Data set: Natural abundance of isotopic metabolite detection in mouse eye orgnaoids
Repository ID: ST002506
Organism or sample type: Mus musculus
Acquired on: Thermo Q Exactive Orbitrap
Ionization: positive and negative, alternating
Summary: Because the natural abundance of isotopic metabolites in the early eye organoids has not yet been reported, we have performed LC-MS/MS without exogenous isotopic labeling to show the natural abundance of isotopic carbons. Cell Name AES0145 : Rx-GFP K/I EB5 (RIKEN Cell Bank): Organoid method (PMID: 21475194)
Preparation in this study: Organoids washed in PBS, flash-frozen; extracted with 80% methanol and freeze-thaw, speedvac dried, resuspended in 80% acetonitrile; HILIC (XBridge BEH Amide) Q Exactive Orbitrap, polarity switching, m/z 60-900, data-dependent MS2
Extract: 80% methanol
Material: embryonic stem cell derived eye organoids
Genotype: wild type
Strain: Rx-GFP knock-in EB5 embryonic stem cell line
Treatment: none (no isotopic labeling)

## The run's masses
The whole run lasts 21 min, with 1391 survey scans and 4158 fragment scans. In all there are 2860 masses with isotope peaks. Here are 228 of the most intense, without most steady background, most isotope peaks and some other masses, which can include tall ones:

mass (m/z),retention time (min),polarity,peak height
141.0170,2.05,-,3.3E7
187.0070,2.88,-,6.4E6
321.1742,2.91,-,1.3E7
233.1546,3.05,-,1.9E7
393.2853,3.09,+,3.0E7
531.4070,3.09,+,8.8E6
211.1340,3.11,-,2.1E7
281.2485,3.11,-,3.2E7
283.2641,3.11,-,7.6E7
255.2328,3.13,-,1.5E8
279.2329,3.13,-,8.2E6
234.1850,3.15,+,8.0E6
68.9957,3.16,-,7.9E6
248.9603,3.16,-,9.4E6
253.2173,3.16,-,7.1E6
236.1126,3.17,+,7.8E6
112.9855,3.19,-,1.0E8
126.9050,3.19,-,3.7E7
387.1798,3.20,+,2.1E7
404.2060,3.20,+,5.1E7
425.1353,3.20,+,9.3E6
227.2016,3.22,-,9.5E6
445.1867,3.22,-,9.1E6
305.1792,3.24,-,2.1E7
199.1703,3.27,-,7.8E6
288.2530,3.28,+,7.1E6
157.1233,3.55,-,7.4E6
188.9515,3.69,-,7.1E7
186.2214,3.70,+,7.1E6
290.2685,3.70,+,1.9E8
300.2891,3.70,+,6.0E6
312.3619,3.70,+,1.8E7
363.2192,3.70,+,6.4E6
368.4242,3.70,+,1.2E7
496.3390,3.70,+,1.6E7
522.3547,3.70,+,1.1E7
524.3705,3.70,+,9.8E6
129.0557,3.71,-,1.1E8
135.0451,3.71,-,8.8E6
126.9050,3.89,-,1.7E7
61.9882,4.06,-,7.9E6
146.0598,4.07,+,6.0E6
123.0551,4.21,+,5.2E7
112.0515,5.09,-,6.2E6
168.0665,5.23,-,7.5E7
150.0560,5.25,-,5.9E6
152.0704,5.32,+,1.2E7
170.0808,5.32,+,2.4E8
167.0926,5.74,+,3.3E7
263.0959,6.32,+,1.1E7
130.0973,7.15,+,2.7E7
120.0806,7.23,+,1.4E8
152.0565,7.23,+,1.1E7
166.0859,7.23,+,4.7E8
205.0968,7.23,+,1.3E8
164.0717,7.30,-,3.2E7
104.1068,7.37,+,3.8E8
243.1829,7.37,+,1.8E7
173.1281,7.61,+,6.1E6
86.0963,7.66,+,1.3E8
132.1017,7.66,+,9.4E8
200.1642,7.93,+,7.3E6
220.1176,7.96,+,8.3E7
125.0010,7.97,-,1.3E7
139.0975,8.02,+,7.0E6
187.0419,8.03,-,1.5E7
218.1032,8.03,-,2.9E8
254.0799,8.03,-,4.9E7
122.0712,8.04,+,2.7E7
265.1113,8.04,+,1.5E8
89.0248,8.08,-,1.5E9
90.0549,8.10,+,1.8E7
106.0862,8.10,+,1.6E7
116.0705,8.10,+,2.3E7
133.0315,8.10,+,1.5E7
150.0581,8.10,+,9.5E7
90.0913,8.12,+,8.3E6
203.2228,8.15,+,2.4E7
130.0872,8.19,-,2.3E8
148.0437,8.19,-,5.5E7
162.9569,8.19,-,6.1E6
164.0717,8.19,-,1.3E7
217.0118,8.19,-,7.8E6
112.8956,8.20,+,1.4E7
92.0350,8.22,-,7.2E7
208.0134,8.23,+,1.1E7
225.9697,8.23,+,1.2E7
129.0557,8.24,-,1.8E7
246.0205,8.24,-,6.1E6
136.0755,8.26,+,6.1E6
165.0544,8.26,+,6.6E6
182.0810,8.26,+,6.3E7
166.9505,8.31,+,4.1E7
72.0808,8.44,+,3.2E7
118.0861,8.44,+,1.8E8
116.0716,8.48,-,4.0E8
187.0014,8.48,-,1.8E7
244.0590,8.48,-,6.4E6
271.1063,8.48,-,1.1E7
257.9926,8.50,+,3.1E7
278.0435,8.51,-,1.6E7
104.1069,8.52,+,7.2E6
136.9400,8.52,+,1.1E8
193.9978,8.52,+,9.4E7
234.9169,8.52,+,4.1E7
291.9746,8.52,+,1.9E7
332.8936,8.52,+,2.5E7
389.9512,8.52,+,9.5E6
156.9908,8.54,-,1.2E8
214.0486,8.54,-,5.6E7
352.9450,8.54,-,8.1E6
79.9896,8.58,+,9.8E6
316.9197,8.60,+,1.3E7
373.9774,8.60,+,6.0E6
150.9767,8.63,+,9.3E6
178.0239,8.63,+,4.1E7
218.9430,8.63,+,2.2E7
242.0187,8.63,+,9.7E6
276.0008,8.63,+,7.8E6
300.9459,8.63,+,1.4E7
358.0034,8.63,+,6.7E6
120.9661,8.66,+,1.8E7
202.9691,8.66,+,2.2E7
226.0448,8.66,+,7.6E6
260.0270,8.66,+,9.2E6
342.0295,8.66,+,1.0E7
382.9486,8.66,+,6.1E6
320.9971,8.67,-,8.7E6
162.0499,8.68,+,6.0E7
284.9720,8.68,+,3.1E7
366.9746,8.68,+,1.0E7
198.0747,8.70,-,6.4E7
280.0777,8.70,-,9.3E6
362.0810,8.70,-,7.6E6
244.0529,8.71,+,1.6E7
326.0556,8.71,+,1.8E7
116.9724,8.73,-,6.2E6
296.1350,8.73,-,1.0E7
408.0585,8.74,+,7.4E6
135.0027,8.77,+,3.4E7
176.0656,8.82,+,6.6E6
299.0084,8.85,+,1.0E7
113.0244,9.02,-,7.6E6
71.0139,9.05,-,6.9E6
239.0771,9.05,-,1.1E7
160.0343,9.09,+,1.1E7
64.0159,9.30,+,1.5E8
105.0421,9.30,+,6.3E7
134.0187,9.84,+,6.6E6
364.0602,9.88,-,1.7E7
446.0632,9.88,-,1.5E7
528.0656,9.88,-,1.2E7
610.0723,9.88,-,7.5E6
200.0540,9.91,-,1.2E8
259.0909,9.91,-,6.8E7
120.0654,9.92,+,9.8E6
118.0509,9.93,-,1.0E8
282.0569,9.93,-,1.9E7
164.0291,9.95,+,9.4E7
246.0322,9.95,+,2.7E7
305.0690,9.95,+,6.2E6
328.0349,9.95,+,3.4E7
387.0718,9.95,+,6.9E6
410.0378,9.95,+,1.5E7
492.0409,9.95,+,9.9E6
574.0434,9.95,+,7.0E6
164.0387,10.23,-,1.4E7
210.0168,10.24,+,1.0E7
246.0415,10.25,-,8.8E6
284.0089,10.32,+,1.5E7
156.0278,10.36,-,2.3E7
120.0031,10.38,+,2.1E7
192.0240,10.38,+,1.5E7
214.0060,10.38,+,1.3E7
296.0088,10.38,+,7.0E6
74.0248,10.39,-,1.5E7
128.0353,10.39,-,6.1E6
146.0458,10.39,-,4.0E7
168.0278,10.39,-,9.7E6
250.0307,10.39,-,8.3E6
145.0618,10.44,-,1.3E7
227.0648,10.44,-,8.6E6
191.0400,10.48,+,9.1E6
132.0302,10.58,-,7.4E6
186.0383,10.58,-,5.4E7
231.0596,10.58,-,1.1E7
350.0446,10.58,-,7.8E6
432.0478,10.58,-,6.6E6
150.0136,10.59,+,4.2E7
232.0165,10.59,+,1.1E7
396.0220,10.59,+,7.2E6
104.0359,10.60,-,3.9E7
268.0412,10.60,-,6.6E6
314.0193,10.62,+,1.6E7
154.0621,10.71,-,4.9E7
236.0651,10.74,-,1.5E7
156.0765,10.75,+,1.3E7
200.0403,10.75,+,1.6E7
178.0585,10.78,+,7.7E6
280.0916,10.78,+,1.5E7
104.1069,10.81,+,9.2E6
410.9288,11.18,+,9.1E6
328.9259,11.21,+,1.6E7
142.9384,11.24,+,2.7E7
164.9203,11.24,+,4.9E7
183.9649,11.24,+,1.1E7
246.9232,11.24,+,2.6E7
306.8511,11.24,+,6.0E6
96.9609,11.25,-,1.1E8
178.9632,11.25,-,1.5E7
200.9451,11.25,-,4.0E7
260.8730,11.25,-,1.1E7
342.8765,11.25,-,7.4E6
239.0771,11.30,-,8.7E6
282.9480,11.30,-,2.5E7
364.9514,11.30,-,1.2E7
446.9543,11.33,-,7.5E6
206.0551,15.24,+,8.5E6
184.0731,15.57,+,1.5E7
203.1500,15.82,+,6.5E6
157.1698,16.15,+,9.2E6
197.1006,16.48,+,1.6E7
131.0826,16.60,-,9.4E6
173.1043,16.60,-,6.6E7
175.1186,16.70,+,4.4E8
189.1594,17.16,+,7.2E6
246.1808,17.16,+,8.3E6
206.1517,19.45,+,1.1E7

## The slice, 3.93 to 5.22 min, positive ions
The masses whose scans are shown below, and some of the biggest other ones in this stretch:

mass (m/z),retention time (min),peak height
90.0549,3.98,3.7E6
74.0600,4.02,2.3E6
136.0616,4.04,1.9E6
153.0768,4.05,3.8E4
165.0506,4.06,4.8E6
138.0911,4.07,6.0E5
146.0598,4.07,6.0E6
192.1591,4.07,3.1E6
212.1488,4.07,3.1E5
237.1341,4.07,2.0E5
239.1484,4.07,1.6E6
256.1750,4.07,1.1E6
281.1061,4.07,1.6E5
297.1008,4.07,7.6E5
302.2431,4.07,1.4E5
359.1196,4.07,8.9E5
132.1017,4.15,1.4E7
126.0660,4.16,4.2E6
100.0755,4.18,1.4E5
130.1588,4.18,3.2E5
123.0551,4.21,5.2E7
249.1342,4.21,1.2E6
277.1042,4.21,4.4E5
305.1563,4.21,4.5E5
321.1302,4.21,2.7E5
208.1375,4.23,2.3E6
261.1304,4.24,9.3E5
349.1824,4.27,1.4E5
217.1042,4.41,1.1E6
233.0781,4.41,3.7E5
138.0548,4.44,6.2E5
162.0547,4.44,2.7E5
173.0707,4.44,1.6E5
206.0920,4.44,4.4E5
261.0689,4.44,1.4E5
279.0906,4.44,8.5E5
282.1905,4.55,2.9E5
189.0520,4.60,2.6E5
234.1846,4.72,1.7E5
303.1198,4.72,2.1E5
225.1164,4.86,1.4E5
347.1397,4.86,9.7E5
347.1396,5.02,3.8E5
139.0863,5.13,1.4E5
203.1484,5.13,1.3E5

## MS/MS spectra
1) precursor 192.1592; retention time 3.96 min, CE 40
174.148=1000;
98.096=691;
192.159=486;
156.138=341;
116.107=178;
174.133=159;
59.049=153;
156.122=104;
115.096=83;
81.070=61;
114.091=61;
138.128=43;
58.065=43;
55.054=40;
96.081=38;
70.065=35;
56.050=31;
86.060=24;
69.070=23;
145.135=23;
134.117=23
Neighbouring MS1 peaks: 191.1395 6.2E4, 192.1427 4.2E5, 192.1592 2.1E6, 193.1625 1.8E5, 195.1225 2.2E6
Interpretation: [M+H]+, C9H21NO3, CC(O)CN(CC(C)O)CC(C)O, Triisopropanolamine [level 2] Regioisomers cannot be ruled out by MS2.
Annotated peaks: 192.159: C9H22NO3+ precursor | 174.148: C9H20NO2+ (loss of H2O) | 156.138: C9H18NO+ (loss of 2 H2O) | 138.128: C9H16N+ (loss of 3 H2O) | 116.107: C6H14NO+ (loss of C3H8O2) | 114.091: C6H12NO+ | 98.096: C6H12N+ | 96.081: C6H10N+ | 81.070: C6H9+ | 59.049: C3H7O+ (loss of C6H15NO2)

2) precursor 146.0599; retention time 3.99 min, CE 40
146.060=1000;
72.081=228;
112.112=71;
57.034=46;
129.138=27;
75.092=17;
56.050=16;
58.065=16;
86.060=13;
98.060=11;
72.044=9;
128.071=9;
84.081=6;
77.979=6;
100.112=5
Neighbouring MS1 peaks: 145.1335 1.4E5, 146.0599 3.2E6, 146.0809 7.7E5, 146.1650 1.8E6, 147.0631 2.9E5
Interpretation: Ion formula probably C9H8NO+.

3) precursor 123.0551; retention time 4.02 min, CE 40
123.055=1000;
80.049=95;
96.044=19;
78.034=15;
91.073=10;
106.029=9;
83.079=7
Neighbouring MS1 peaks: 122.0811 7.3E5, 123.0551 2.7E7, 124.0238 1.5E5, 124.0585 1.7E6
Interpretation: [M+H]+ of C6H6N2O; probably Nicotinamide, NC(=O)c1cccnc1 or a near isomer. Confidence 0.72. Class: Pyridines and derivatives.
Ranked candidates for C6H6N2O [M+H]+: 0.44 Nicotinamide, NC(=O)c1cccnc1 | 0.56 none of these
Annotated peaks: 123.055: C6H7N2O+ precursor | 106.029: C6H4NO+ (loss of NH3) | 96.044: C5H6NO+ (loss of HCN) | 80.049: C5H6N+ (loss of HNCO) | 78.034: C5H4N+ (loss of CH3NO)

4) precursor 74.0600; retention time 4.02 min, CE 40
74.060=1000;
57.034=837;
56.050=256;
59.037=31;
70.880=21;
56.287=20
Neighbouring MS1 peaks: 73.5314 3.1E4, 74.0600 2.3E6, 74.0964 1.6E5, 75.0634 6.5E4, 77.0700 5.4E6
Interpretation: Likely formula C3H7NO ([M+H]+, ion C3H8NO+). Confidence 0.98.
Ranked candidates for C3H7NO [M+H]+: 0.37 Propanamide, CCC(N)=O | 0.20 Aminoacetone, CC(=O)CN | 0.43 none of these
Annotated peaks: 74.060: C3H8NO+ precursor | 57.034: C3H5O+ (loss of NH3) | 56.050: C3H6N+ (loss of H2O)

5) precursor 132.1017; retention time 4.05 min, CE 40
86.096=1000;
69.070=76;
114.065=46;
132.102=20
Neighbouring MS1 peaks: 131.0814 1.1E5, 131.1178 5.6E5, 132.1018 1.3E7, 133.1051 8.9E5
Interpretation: Likely formula C6H13NO2 ([M+H]+, ion C6H14NO2+). Confidence 0.99. Class: Carboxylic acids and derivatives.
Ranked candidates for C6H13NO2 [M+H]+: 0.22 Isoleucine, CCC(C)C(N)C(=O)O | 0.12 Leucine, CC(C)CC(N)C(=O)O | 0.04 Norleucine, CCCCC(N)C(=O)O | 0.62 none of these
Annotated peaks: 132.102: C6H14NO2+ precursor | 86.096: C5H12N+ (loss of CH2O2) | 69.070: C5H9+ (loss of CH5NO2)

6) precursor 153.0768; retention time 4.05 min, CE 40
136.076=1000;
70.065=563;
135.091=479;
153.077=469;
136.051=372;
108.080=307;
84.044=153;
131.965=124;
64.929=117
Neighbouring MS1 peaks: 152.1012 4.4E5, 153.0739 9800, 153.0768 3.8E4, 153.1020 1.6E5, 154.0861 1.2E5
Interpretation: Mass differences fit NH3 to 136.051. Fragments with one fitting formula: 136.076 C8H10NO+, 108.080 C7H10N+, 84.044 C4H6NO+, 70.065 C4H8N+. No formula scored well. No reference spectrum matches. The spectrum may be mixed.

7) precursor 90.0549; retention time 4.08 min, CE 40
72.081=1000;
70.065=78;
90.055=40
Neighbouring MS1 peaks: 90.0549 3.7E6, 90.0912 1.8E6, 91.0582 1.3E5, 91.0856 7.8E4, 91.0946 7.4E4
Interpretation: Composition C3H8NO2+; not identified further. Some main peaks are unassigned, so the spectrum may be mixed.

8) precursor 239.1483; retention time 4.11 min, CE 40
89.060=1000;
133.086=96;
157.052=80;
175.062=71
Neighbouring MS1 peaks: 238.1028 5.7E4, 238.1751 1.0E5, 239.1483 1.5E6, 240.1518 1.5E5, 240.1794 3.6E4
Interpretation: Tentatively pentaethylene glycol, OCCOCCOCCOCCOCCO or a related isomer (C10H22O6, [M+H]+). Confidence 0.51.
Ranked candidates for C10H22O6 [M+H]+: 0.46 pentaethylene glycol, OCCOCCOCCOCCOCCO | 0.54 none of these
Annotated peaks: 133.086: C6H13O3+ (loss of C4H10O3) | 89.060: C4H9O2+ (loss of C6H14O4)

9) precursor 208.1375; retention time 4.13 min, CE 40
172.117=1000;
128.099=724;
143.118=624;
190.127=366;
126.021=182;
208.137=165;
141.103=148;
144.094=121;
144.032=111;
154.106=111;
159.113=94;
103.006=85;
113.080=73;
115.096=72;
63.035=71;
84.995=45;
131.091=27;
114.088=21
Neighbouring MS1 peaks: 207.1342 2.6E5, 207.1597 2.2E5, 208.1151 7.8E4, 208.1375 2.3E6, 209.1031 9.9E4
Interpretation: Mass differences fit H2O to 190.127, 2 H2O to 172.117, 3 H2O to 154.106. No formula scored well. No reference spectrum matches.

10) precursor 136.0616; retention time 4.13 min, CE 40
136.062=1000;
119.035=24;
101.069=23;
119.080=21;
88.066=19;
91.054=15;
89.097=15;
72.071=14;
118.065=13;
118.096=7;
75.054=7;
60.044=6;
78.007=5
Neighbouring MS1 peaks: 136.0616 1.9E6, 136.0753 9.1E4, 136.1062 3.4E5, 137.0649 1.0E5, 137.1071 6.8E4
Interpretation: Composition C5H6N5+; not identified further.

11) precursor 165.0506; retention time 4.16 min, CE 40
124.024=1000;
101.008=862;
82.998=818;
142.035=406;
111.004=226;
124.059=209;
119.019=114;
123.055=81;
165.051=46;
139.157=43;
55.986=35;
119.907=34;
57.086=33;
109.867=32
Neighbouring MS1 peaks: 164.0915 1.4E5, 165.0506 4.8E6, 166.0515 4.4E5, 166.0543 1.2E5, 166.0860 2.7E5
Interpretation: Likely magnesium adduct ion: MgC6H9N2O2+. Confidence 0.87.

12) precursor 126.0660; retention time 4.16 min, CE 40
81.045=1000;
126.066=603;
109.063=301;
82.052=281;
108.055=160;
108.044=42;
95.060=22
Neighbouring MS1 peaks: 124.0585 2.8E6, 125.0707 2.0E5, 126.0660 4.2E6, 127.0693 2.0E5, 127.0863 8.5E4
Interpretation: [M+H]+ of C5H7N3O; best candidate, uncertain: (NE)-N-[2-(1H-imidazol-5-yl)ethylidene]hydroxylamine, ON=CCc1cnc[nH]1. Confidence 0.56.
Ranked candidates for C5H7N3O [M+H]+: 0.56 (NE)-N-[2-(1H-imidazol-5-yl)ethylidene]hydroxylamine, ON=CCc1cnc[nH]1 | 0.44 none of these
Annotated peaks: 126.066: C5H8N3O+ precursor | 109.063: C5H7N3+• | 108.055: C5H6N3+ (loss of H2O) | 81.045: C4H5N2+ (loss of CH3NO)

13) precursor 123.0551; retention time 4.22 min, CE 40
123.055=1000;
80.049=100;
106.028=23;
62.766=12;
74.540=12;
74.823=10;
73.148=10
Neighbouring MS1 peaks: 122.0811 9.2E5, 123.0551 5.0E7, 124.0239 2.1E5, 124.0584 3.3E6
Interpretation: [M+H]+ of C6H6N2O; probably Nicotinamide, NC(=O)c1cccnc1 or a near isomer. Confidence 0.74. Class: Pyridines and derivatives.
Ranked candidates for C6H6N2O [M+H]+: 0.45 Nicotinamide, NC(=O)c1cccnc1 | 0.55 none of these
Annotated peaks: 123.055: C6H7N2O+ precursor | 106.028: C6H4NO+ (loss of NH3) | 80.049: C5H6N+ (loss of HNCO)

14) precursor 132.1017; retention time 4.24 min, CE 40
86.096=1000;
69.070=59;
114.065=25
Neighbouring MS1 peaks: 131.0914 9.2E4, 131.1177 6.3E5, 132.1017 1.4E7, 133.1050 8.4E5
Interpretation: Likely formula C6H13NO2 ([M+H]+, ion C6H14NO2+). Confidence 0.99.
Ranked candidates for C6H13NO2 [M+H]+: 0.22 Isoleucine, CCC(C)C(N)C(=O)O | 0.12 Leucine, CC(C)CC(N)C(=O)O | 0.04 Norleucine, CCCCC(N)C(=O)O | 0.62 none of these
Annotated peaks: 86.096: C5H12N+ (loss of CH2O2) | 69.070: C5H9+ (loss of CH5NO2)

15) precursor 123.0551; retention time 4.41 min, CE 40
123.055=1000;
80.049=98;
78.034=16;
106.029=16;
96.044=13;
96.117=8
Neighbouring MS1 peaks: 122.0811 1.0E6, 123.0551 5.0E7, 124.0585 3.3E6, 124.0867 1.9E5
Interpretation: [M+H]+ of C6H6N2O; probably Nicotinamide, NC(=O)c1cccnc1 or a near isomer. Confidence 0.72. Class: Pyridines and derivatives.
Ranked candidates for C6H6N2O [M+H]+: 0.45 Nicotinamide, NC(=O)c1cccnc1 | 0.55 none of these
Annotated peaks: 123.055: C6H7N2O+ precursor | 106.029: C6H4NO+ (loss of NH3) | 96.044: C5H6NO+ (loss of HCN) | 80.049: C5H6N+ (loss of HNCO) | 78.034: C5H4N+ (loss of CH3NO)

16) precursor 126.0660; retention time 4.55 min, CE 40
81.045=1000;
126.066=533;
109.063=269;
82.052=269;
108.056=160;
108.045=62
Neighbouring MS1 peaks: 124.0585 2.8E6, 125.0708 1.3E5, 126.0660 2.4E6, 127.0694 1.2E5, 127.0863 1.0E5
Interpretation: [M+H]+ of C5H7N3O; best candidate, uncertain: (NE)-N-[2-(1H-imidazol-5-yl)ethylidene]hydroxylamine, ON=CCc1cnc[nH]1. Confidence 0.56.
Ranked candidates for C5H7N3O [M+H]+: 0.56 (NE)-N-[2-(1H-imidazol-5-yl)ethylidene]hydroxylamine, ON=CCc1cnc[nH]1 | 0.44 none of these
Annotated peaks: 126.066: C5H8N3O+ precursor | 109.063: C5H7N3+• | 108.056: C5H6N3+ (loss of H2O) | 81.045: C4H5N2+ (loss of CH3NO)

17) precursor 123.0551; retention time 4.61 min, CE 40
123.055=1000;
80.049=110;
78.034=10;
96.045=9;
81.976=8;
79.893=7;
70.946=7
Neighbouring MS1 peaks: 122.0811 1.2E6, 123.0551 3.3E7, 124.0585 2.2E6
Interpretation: [M+H]+ of C6H6N2O; probably Nicotinamide, NC(=O)c1cccnc1 or a near isomer. Confidence 0.71. Class: Pyridines and derivatives.
Ranked candidates for C6H6N2O [M+H]+: 0.44 Nicotinamide, NC(=O)c1cccnc1 | 0.56 none of these
Annotated peaks: 123.055: C6H7N2O+ precursor | 96.045: C5H6NO+ (loss of HCN) | 80.049: C5H6N+ (loss of HNCO) | 78.034: C5H4N+ (loss of CH3NO)

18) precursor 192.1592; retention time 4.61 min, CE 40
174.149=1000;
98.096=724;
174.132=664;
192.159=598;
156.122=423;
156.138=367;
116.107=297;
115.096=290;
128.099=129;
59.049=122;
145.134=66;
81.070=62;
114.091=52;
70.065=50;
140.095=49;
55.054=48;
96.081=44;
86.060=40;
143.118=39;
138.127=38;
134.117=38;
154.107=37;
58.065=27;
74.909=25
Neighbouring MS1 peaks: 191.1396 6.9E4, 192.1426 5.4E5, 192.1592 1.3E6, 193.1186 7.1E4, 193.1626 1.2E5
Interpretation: [M+H]+ of C9H21NO3, probably Triisopropanolamine, CC(O)CN(CC(C)O)CC(C)O. Confidence 0.84. Class: Organonitrogen compounds.
Ranked candidates for C9H21NO3 [M+H]+: 0.84 Triisopropanolamine, CC(O)CN(CC(C)O)CC(C)O | 0.16 none of these
Annotated peaks: 192.159: C9H22NO3+ precursor | 174.149: C9H20NO2+ (loss of H2O) | 156.138: C9H18NO+ (loss of 2 H2O) | 116.107: C6H14NO+ (loss of C3H8O2) | 114.091: C6H12NO+ | 98.096: C6H12N+ | 96.081: C6H10N+ | 86.060: C4H8NO+ | 81.070: C6H9+ | 70.065: C4H8N+ | 59.049: C3H7O+ (loss of C6H15NO2) | 55.054: C4H7+

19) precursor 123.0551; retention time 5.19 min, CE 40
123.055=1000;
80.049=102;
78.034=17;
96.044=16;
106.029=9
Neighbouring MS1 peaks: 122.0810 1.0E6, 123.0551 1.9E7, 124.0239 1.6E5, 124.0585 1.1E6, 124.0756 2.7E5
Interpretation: [M+H]+ of C6H6N2O; probably Nicotinamide, NC(=O)c1cccnc1 or a near isomer. Confidence 0.73. Class: Pyridines and derivatives.
Ranked candidates for C6H6N2O [M+H]+: 0.45 Nicotinamide, NC(=O)c1cccnc1 | 0.55 none of these
Annotated peaks: 123.055: C6H7N2O+ precursor | 106.029: C6H4NO+ (loss of NH3) | 96.044: C5H6NO+ (loss of HCN) | 80.049: C5H6N+ (loss of HNCO) | 78.034: C5H4N+ (loss of CH3NO)

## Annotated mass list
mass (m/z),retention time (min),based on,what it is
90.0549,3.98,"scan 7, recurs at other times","probably C3H8NO2+ (the spectrum may be mixed) (perhaps background, or a peak's tail)"
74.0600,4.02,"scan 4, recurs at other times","probably C3H7NO [M+H]+ (perhaps background, or a peak's tail)"
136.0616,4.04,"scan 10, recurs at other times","probably C5H6N5+ (perhaps background, or a peak's tail)"
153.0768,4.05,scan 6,unlabelled
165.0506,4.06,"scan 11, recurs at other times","probably a magnesium adduct ion (perhaps background, or a peak's tail)"
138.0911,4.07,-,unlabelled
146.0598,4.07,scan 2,tentatively C9H8NO+
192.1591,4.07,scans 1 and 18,"putatively Triisopropanolamine, C9H21NO3 [M+H]+, usually a lab contaminant"
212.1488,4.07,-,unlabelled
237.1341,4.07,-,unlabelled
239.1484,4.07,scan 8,"tentatively pentaethylene glycol or an isomer, C10H22O6 [M+H]+, usually a lab contaminant"
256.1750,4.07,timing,"probably [M+NH4]+ of the molecule that gives 239.1484 (tentatively pentaethylene glycol or an isomer), usually a lab contaminant"
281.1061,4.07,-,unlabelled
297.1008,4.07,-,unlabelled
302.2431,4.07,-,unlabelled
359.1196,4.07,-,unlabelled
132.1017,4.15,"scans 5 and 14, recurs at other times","probably C6H13NO2 [M+H]+ (perhaps background, or a peak's tail)"
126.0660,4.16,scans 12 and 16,"tentatively (NE)-N-[2-(1H-imidazol-5-yl)ethylidene]hydroxylamine, C5H7N3O [M+H]+"
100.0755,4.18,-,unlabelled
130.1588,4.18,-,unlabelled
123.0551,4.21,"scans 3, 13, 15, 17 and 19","likely Nicotinamide or an isomer, C6H6N2O [M+H]+"
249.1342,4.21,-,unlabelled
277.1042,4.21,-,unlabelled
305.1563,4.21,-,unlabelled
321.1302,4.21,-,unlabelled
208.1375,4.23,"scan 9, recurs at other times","unlabelled (perhaps background, or a peak's tail)"
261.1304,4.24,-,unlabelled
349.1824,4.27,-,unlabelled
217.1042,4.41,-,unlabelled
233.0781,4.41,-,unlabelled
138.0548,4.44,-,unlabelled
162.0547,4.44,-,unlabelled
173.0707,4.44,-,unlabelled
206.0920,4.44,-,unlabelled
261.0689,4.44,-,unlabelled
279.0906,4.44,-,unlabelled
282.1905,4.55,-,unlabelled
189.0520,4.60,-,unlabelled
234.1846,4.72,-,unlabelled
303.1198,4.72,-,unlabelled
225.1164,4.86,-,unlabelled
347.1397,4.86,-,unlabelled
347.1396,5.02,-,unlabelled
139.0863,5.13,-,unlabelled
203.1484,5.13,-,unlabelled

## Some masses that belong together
- At 4.07 min, 2 masses probably come from one molecule, tentatively pentaethylene glycol or an isomer (C10H22O6), usually a lab contaminant: 239.1484 [M+H]+ and 256.1750 [M+NH4]+.